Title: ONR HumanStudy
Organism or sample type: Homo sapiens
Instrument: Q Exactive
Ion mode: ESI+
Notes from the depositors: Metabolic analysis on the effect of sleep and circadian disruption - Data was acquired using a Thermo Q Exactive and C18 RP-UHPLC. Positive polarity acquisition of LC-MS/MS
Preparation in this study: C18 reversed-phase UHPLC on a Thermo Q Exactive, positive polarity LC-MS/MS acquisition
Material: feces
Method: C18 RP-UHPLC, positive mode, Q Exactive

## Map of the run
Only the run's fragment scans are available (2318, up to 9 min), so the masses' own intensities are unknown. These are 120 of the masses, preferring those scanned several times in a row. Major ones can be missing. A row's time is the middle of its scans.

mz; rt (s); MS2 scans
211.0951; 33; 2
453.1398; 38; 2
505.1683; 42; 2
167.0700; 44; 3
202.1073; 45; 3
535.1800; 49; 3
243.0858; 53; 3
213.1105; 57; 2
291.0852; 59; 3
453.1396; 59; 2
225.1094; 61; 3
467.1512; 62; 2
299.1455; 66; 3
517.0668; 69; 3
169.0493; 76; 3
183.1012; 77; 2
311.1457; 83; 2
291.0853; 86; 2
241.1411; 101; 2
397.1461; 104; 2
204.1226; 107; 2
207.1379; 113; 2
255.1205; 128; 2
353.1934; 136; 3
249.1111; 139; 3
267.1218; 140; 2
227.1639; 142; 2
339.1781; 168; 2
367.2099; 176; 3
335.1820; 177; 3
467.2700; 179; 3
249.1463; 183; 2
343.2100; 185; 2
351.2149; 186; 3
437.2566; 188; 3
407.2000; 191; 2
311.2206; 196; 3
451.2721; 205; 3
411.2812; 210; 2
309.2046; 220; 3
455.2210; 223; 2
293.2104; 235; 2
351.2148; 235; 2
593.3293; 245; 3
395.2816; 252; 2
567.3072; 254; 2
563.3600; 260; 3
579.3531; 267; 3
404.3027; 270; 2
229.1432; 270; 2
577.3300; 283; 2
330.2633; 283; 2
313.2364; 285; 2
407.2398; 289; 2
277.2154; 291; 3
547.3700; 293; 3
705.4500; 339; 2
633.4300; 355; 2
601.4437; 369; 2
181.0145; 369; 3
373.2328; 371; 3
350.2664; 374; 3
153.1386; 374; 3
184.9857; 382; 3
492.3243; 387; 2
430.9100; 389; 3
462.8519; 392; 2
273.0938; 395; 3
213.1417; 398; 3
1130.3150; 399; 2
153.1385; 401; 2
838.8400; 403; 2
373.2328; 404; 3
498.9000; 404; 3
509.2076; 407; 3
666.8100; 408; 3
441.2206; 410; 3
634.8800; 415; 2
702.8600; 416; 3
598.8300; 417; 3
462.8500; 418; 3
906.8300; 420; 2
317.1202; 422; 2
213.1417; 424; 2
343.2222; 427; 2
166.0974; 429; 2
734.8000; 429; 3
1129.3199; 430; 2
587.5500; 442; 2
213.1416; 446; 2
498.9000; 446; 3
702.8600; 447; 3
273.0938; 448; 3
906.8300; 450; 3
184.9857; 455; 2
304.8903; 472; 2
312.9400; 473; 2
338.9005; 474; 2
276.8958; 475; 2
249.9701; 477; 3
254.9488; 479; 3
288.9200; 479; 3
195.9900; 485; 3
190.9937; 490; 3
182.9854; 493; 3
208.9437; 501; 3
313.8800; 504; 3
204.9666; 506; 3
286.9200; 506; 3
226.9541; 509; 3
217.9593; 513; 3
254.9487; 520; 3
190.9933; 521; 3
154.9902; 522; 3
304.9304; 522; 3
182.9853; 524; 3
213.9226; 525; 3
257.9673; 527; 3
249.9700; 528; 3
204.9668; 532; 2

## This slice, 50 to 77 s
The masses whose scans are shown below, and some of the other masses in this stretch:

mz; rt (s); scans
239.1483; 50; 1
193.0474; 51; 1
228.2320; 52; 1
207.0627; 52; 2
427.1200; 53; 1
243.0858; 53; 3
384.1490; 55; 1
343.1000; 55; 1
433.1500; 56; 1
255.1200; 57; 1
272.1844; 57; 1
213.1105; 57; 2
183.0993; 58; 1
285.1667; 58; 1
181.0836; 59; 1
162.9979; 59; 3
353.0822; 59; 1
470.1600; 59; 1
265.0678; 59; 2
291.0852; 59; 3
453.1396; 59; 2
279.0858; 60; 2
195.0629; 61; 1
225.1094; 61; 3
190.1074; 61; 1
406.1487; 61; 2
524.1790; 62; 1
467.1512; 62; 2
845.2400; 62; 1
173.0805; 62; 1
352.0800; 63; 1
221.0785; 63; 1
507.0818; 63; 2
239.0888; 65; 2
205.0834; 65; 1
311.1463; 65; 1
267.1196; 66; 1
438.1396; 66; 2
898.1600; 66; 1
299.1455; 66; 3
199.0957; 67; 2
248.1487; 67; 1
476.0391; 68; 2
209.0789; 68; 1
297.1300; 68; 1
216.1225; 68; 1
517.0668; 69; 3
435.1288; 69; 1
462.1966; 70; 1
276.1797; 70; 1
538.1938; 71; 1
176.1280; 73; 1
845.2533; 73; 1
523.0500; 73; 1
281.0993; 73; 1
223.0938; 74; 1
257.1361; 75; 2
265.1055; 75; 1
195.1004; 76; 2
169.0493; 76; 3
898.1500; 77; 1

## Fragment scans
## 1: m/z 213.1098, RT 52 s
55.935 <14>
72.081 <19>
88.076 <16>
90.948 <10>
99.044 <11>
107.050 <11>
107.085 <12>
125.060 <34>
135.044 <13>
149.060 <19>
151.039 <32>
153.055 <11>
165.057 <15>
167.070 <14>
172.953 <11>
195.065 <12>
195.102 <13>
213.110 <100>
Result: Best ion formula, uncertain: C9H18NaO4+. The call may need more than this one scan.

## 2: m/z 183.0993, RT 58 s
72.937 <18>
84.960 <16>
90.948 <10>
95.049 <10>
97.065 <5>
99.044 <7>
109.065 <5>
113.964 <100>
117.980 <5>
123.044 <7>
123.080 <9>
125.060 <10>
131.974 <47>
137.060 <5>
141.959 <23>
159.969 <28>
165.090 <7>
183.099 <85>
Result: Best ion formula, uncertain: C6H11N6O+. A better scan would help confirm this. Some main peaks are unassigned, so the spectrum may be mixed.

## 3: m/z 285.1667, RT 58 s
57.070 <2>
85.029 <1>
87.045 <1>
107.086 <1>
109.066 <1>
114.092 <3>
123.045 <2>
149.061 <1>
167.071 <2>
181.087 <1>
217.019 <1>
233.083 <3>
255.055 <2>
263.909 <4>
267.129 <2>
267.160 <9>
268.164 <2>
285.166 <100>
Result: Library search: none. No formula scored well. By mass alone: 107.086 C8H11+, 87.045 C4H7O2+, 85.029 C4H5O2+, 57.070 C4H9+.

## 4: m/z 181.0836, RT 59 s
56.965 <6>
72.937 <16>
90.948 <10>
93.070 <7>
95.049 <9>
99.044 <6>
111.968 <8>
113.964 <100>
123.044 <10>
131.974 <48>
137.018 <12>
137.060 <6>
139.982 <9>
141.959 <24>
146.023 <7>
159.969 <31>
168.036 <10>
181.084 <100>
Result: Reads as inorganic or metal-containing ion. (p = 0.80)

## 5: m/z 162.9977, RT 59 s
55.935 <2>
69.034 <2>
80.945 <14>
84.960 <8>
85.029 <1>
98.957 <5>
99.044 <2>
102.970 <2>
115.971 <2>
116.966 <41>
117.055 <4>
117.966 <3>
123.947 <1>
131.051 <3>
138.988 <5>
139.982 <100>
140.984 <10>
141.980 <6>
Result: Reads as inorganic or metal-containing ion. (p = 0.80)

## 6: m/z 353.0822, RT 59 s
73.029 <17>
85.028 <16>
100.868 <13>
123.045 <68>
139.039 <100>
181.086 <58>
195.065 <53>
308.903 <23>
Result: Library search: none. Formula candidates: C11H17N2O11+, score 0.41. By mass alone: 123.045 C7H7O2+, 85.028 C4H5O2+, 73.029 C3H5O2+.

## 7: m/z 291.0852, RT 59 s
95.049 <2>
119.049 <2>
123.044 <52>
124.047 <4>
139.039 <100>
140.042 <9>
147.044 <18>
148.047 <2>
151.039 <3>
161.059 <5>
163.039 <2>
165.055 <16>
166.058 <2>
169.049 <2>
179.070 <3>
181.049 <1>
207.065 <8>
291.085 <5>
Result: epicatechin, C15H14O6, [M+H]+, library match (level 2). SMILES Oc1cc(O)c2c(c1)OC(c1ccc(O)c(O)c1)C(O)C2 Could also be 3`,4,4`,5,7-Pentahydroxyflavan (Oc1cc(O)c2c(c1)OC(c1ccc(O)c(O)c1)CC2O).
Peaks: 95.049: C6H7O+; 119.049: C8H7O+; 123.044: C7H7O2+; 139.039: C7H7O3+; 147.044: C9H7O2+; 151.039: C8H7O3+; 161.059: C10H9O2+; 163.039: C9H7O3+; 165.055: C9H9O3+; 169.049: C8H9O4+; 179.070: C10H11O3+; 181.049: C9H9O4+; 207.065: C11H11O4+; 291.085: precursor

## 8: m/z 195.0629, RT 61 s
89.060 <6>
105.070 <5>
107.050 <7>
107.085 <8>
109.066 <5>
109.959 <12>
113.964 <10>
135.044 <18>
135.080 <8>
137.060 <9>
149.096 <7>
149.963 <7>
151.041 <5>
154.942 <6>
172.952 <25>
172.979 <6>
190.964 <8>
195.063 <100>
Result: The ion is C8H12NaO4+. This ion alone may not settle the call.

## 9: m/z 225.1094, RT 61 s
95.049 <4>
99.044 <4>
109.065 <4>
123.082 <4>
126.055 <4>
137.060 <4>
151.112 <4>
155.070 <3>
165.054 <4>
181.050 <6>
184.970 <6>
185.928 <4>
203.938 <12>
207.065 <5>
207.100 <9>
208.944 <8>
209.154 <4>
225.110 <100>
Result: Ion C10H18NaO4+, likely [M+Na]+ of C10H18O4; structure open.

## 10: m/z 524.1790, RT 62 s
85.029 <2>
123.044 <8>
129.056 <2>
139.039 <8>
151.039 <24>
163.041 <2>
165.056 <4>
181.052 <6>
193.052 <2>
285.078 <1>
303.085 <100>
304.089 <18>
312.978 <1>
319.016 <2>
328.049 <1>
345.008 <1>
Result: Ion C24H30NO12+, likely [M+NH4]+ of C24H26O12; structure open. (p = 0.90).
Peaks: 123.044: C7H7O2+; 139.039: C7H7O3+; 151.039: C8H7O3+; 303.085: C16H15O6+

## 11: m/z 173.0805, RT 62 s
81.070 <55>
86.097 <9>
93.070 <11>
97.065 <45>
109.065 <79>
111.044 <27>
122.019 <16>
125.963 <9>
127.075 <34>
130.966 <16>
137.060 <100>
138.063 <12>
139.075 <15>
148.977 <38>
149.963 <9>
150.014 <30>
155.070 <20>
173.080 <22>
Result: Ion C8H13O4+, likely [M+H]+ of C8H12O4; structure open. (p = 0.80).
Peaks: 81.070: C6H9+; 93.070: C7H9+; 97.065: C6H9O+; 109.065: C7H9O+; 111.044: C6H7O2+; 127.075: C7H11O2+; 137.060: C8H9O2+; 155.070: C8H11O3+; 173.080: precursor

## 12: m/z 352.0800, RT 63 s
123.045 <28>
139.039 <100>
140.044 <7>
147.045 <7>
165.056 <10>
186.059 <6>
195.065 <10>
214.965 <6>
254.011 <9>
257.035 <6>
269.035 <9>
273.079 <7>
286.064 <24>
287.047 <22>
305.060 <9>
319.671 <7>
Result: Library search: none. Formula candidates: C11H18N3O8S+, score 0.09.

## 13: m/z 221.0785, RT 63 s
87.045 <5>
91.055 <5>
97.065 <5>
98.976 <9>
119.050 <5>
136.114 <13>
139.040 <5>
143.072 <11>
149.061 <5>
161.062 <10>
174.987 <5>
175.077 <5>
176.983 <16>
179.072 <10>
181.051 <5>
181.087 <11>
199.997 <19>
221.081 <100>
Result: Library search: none. No formula scored well. By mass alone: 97.065 C6H9O+, 91.055 C7H7+, 87.045 C4H7O2+.

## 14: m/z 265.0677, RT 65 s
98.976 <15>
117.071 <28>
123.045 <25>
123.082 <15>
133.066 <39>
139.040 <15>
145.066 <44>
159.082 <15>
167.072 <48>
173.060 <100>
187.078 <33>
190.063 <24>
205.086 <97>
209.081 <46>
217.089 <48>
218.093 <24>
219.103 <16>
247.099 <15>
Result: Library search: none. No formula scored well. By mass alone: 123.045 C7H7O2+.

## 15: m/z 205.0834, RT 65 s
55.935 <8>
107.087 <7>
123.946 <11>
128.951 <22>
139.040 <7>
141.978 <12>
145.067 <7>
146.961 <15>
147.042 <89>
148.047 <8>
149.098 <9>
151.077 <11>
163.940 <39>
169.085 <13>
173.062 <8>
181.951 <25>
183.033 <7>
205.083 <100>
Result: Best ion formula, uncertain: C10H14NaO3+.

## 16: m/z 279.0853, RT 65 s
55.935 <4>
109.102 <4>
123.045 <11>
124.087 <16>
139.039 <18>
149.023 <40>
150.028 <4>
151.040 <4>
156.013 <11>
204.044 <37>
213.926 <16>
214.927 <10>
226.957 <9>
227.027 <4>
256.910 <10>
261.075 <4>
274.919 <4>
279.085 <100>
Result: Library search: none. No formula scored well. Neutral losses: H2O to 261.075. By mass alone: 109.102 C8H13+.

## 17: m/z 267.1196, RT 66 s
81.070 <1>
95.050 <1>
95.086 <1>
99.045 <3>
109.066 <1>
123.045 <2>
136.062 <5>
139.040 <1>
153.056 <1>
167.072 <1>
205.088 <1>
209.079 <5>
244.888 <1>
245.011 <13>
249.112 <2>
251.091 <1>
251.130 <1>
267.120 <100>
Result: Best ion formula, uncertain: C12H20NaO5+. A better scan would help confirm this.

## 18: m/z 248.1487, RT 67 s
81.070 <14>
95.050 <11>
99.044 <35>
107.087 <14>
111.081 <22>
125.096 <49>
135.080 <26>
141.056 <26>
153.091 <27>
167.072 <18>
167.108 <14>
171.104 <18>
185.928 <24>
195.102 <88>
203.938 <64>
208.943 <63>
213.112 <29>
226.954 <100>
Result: Ion C11H22NO5+, likely [M+NH4]+ of C11H18O5; structure open.

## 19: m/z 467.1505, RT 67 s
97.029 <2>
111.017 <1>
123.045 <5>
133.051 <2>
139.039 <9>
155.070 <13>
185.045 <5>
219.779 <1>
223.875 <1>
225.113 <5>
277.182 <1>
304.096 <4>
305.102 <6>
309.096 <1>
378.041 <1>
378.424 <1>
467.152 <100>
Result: Ion C20H28NaO11+, likely [M+Na]+ of C20H28O11; structure open. This ion alone may not settle the call. (p = 0.87).
Peaks: 97.029: C5H5O2+; 123.045: C7H7O2+; 139.039: C7H7O3+; 155.070: C8H11O3+; 185.045: C8H9O5+; 225.113: C12H17O4+; 305.102: C16H17O6+; 467.152: precursor

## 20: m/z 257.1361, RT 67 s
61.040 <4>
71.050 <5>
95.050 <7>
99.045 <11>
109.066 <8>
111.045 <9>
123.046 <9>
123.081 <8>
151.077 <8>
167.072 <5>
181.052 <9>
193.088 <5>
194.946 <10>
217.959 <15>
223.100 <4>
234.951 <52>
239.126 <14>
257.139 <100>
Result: Best ion formula, uncertain: C13H21O5+. The call may need more than this one scan.

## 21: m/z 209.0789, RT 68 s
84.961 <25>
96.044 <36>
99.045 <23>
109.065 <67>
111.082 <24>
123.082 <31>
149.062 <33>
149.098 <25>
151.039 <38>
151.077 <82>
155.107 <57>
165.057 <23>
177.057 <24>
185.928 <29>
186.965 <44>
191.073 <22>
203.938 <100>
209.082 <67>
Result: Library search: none. No formula scored well. By mass alone: 99.045 C5H7O2+.

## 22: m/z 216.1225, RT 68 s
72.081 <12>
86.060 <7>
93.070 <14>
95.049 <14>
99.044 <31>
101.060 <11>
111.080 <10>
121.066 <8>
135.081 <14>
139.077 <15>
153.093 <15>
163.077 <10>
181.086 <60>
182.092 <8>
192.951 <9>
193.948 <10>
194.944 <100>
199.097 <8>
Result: Ion C10H18NO4+, likely [M+NH4]+ of C10H14O4; structure open. (p = 0.98).
Ranked candidates for C10H14O4 [M+NH4]+: 1-(2-methyl-5-oxooxolan-2-yl)pentane-1,4-dione, CC(=O)CCC(=O)C1(C)CCC(=O)O1 (0.11); CC1C2OC3(C)CC(=O)C1CC3(O)O2 (0.05); something else (0.84)
Peaks: 93.070: C7H9+; 95.049: C6H7O+; 99.044: C5H7O2+; 101.060: C5H9O2+; 111.080: C7H11O+; 135.081: C9H11O+; 181.086: C10H13O3+; 199.097: C10H15O4+

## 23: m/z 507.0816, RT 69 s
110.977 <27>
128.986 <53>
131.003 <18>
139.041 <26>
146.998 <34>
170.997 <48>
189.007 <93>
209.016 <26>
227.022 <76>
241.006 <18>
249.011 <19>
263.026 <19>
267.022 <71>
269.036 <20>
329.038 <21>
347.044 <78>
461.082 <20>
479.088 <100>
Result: Reads as metal adduct ion. (p = 0.75)

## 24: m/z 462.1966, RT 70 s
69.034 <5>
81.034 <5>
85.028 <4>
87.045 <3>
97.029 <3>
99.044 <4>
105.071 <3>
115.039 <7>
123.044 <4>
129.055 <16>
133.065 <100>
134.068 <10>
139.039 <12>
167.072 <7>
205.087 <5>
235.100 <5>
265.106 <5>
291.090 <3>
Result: Ion C20H32NO11+, likely [M+NH4]+ of C20H28O11; structure open. A better scan would help confirm this. (p = 0.88).
Peaks: 69.034: C4H5O+; 81.034: C5H5O+; 85.028: C4H5O2+; 99.044: C5H7O2+; 115.039: C5H7O3+; 129.055: C6H9O3+; 133.065: C9H9O+; 139.039: C7H7O3+; 205.087: C12H13O3+; 265.106: C14H17O5+

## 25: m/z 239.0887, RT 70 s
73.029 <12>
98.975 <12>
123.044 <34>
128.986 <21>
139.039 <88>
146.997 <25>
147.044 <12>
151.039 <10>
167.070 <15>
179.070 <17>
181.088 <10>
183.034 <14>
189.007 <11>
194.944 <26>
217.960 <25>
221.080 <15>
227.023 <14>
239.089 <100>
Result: Best ion formula, uncertain: C10H16NaO5+. (p = 0.56).
Peaks: 73.029: C3H5O2+; 123.044: C7H7O2+; 139.039: C7H7O3+; 147.044: C9H7O2+; 151.039: C8H7O3+; 167.070: C9H11O3+; 179.070: C10H11O3+; 221.080: C10H14NaO4+; 239.089: precursor

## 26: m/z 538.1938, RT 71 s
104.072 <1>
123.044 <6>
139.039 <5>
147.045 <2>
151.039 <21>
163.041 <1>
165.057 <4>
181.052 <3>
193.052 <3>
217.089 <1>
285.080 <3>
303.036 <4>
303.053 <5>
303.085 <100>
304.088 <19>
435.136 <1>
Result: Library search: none. Formula candidates: C25H32NO12+, score 0.20.

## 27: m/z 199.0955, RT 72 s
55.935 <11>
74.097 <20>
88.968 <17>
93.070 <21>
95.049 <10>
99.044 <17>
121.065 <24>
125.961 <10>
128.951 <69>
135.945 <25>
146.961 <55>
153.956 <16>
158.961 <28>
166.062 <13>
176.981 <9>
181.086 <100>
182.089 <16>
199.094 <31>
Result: Appears at about the same time as scan 22, and the two masses fit one molecule, C10H14O4, as [M+NH4]+ there and [M+H]+ here. So this ion is probably C10H15O4+.

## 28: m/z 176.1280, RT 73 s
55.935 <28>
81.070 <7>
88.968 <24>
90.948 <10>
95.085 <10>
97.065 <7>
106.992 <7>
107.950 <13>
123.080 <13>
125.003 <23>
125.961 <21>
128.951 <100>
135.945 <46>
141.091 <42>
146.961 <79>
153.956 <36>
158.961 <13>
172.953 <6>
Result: Ion C8H18NO3+, likely [M+NH4]+ of C8H14O3; structure open. Some main peaks are unassigned, so the spectrum may be mixed.

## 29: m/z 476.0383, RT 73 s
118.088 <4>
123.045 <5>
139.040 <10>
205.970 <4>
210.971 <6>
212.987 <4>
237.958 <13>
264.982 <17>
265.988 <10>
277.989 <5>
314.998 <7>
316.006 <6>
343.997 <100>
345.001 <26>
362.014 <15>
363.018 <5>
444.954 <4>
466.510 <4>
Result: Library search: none. No formula scored well. Neutral losses: C5H8O4 to 343.997. By mass alone: 139.040 C7H7O3+.

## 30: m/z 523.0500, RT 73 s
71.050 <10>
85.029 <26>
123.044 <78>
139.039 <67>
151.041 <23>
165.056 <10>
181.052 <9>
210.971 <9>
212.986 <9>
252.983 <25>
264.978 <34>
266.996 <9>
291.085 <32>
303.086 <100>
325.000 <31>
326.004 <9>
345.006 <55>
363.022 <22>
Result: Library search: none. No formula scored well. By mass alone: 85.029 C4H5O2+, 71.050 C4H7O+.

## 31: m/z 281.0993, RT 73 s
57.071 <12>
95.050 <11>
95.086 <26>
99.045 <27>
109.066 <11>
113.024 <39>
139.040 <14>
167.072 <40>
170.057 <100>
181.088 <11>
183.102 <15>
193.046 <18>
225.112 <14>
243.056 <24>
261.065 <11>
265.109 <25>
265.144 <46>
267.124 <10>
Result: Best ion formula, uncertain: C14H17O6+. The call may need more than this one scan. (p = 0.65).
Peaks: 57.071: C4H9+; 95.050: C6H7O+; 95.086: C7H11+; 99.045: C5H7O2+; 113.024: C5H5O3+; 139.040: C7H7O3+; 170.057: C8H10O4+•; 183.102: C10H15O3+; 225.112: C12H17O4+

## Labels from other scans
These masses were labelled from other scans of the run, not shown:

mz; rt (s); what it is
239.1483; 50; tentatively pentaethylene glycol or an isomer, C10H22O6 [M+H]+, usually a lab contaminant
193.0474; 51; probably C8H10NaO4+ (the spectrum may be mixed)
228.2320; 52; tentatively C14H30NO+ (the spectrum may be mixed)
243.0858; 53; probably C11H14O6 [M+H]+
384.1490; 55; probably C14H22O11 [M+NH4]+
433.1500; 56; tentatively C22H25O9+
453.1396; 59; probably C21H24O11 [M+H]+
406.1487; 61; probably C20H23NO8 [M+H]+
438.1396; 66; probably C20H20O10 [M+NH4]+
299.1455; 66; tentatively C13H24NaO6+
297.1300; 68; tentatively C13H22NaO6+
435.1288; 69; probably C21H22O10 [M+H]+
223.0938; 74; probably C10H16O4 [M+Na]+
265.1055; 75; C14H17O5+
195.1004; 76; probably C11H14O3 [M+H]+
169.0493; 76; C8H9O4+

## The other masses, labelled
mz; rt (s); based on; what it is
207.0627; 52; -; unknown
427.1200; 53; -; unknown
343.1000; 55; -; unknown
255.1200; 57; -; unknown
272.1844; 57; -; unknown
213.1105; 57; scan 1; tentatively C9H18NaO4+
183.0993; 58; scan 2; tentatively C6H11N6O+ (the spectrum may be mixed)
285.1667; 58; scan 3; unknown
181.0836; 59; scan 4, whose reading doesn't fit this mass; unknown
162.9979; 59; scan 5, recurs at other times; probably an inorganic or metal-containing ion (perhaps background, or a peak's tail)
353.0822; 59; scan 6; unknown
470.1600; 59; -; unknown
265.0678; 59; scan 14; unknown
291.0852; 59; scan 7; putatively epicatechin or an isomer, C15H14O6 [M+H]+
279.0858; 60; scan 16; unknown
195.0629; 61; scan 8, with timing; probably [M+Na]+ of the molecule that gives 173.0805 (C8H12O4)
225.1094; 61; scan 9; probably C10H18O4 [M+Na]+
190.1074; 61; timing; probably [M+NH4]+ of the molecule that gives 173.0805 (C8H12O4)
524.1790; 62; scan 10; probably C24H26O12 [M+NH4]+
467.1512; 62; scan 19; probably C20H28O11 [M+Na]+
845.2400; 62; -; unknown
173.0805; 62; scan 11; probably C8H12O4 [M+H]+
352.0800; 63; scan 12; unknown
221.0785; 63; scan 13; unknown
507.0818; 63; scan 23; probably a metal adduct ion
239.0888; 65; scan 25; tentatively C10H16NaO5+
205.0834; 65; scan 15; tentatively C10H14NaO3+
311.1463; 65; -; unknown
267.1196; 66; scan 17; tentatively C12H20NaO5+
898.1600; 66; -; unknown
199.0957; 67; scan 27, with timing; probably [M+H]+ of the molecule that gives 216.1225 (C10H14O4)
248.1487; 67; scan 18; probably C11H18O5 [M+NH4]+
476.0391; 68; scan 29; unknown
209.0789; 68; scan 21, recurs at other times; unknown (perhaps background, or a peak's tail)
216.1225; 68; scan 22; probably C10H14O4 [M+NH4]+
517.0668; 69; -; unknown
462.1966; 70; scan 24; probably C20H28O11 [M+NH4]+
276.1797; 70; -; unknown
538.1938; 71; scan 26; unknown
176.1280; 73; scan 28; probably C8H14O3 [M+NH4]+ (the spectrum may be mixed)
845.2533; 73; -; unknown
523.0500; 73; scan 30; unknown
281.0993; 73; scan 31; tentatively C14H17O6+
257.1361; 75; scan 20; tentatively C13H21O5+
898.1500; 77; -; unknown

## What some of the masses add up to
- At 62 s, 3 masses probably come from one molecule, C8H12O4: 173.0805 [M+H]+, 195.0629 [M+Na]+ and 190.1074 [M+NH4]+.
- At 68 s, 2 masses probably come from one molecule, C10H14O4: 216.1225 [M+NH4]+ and 199.0957 [M+H]+.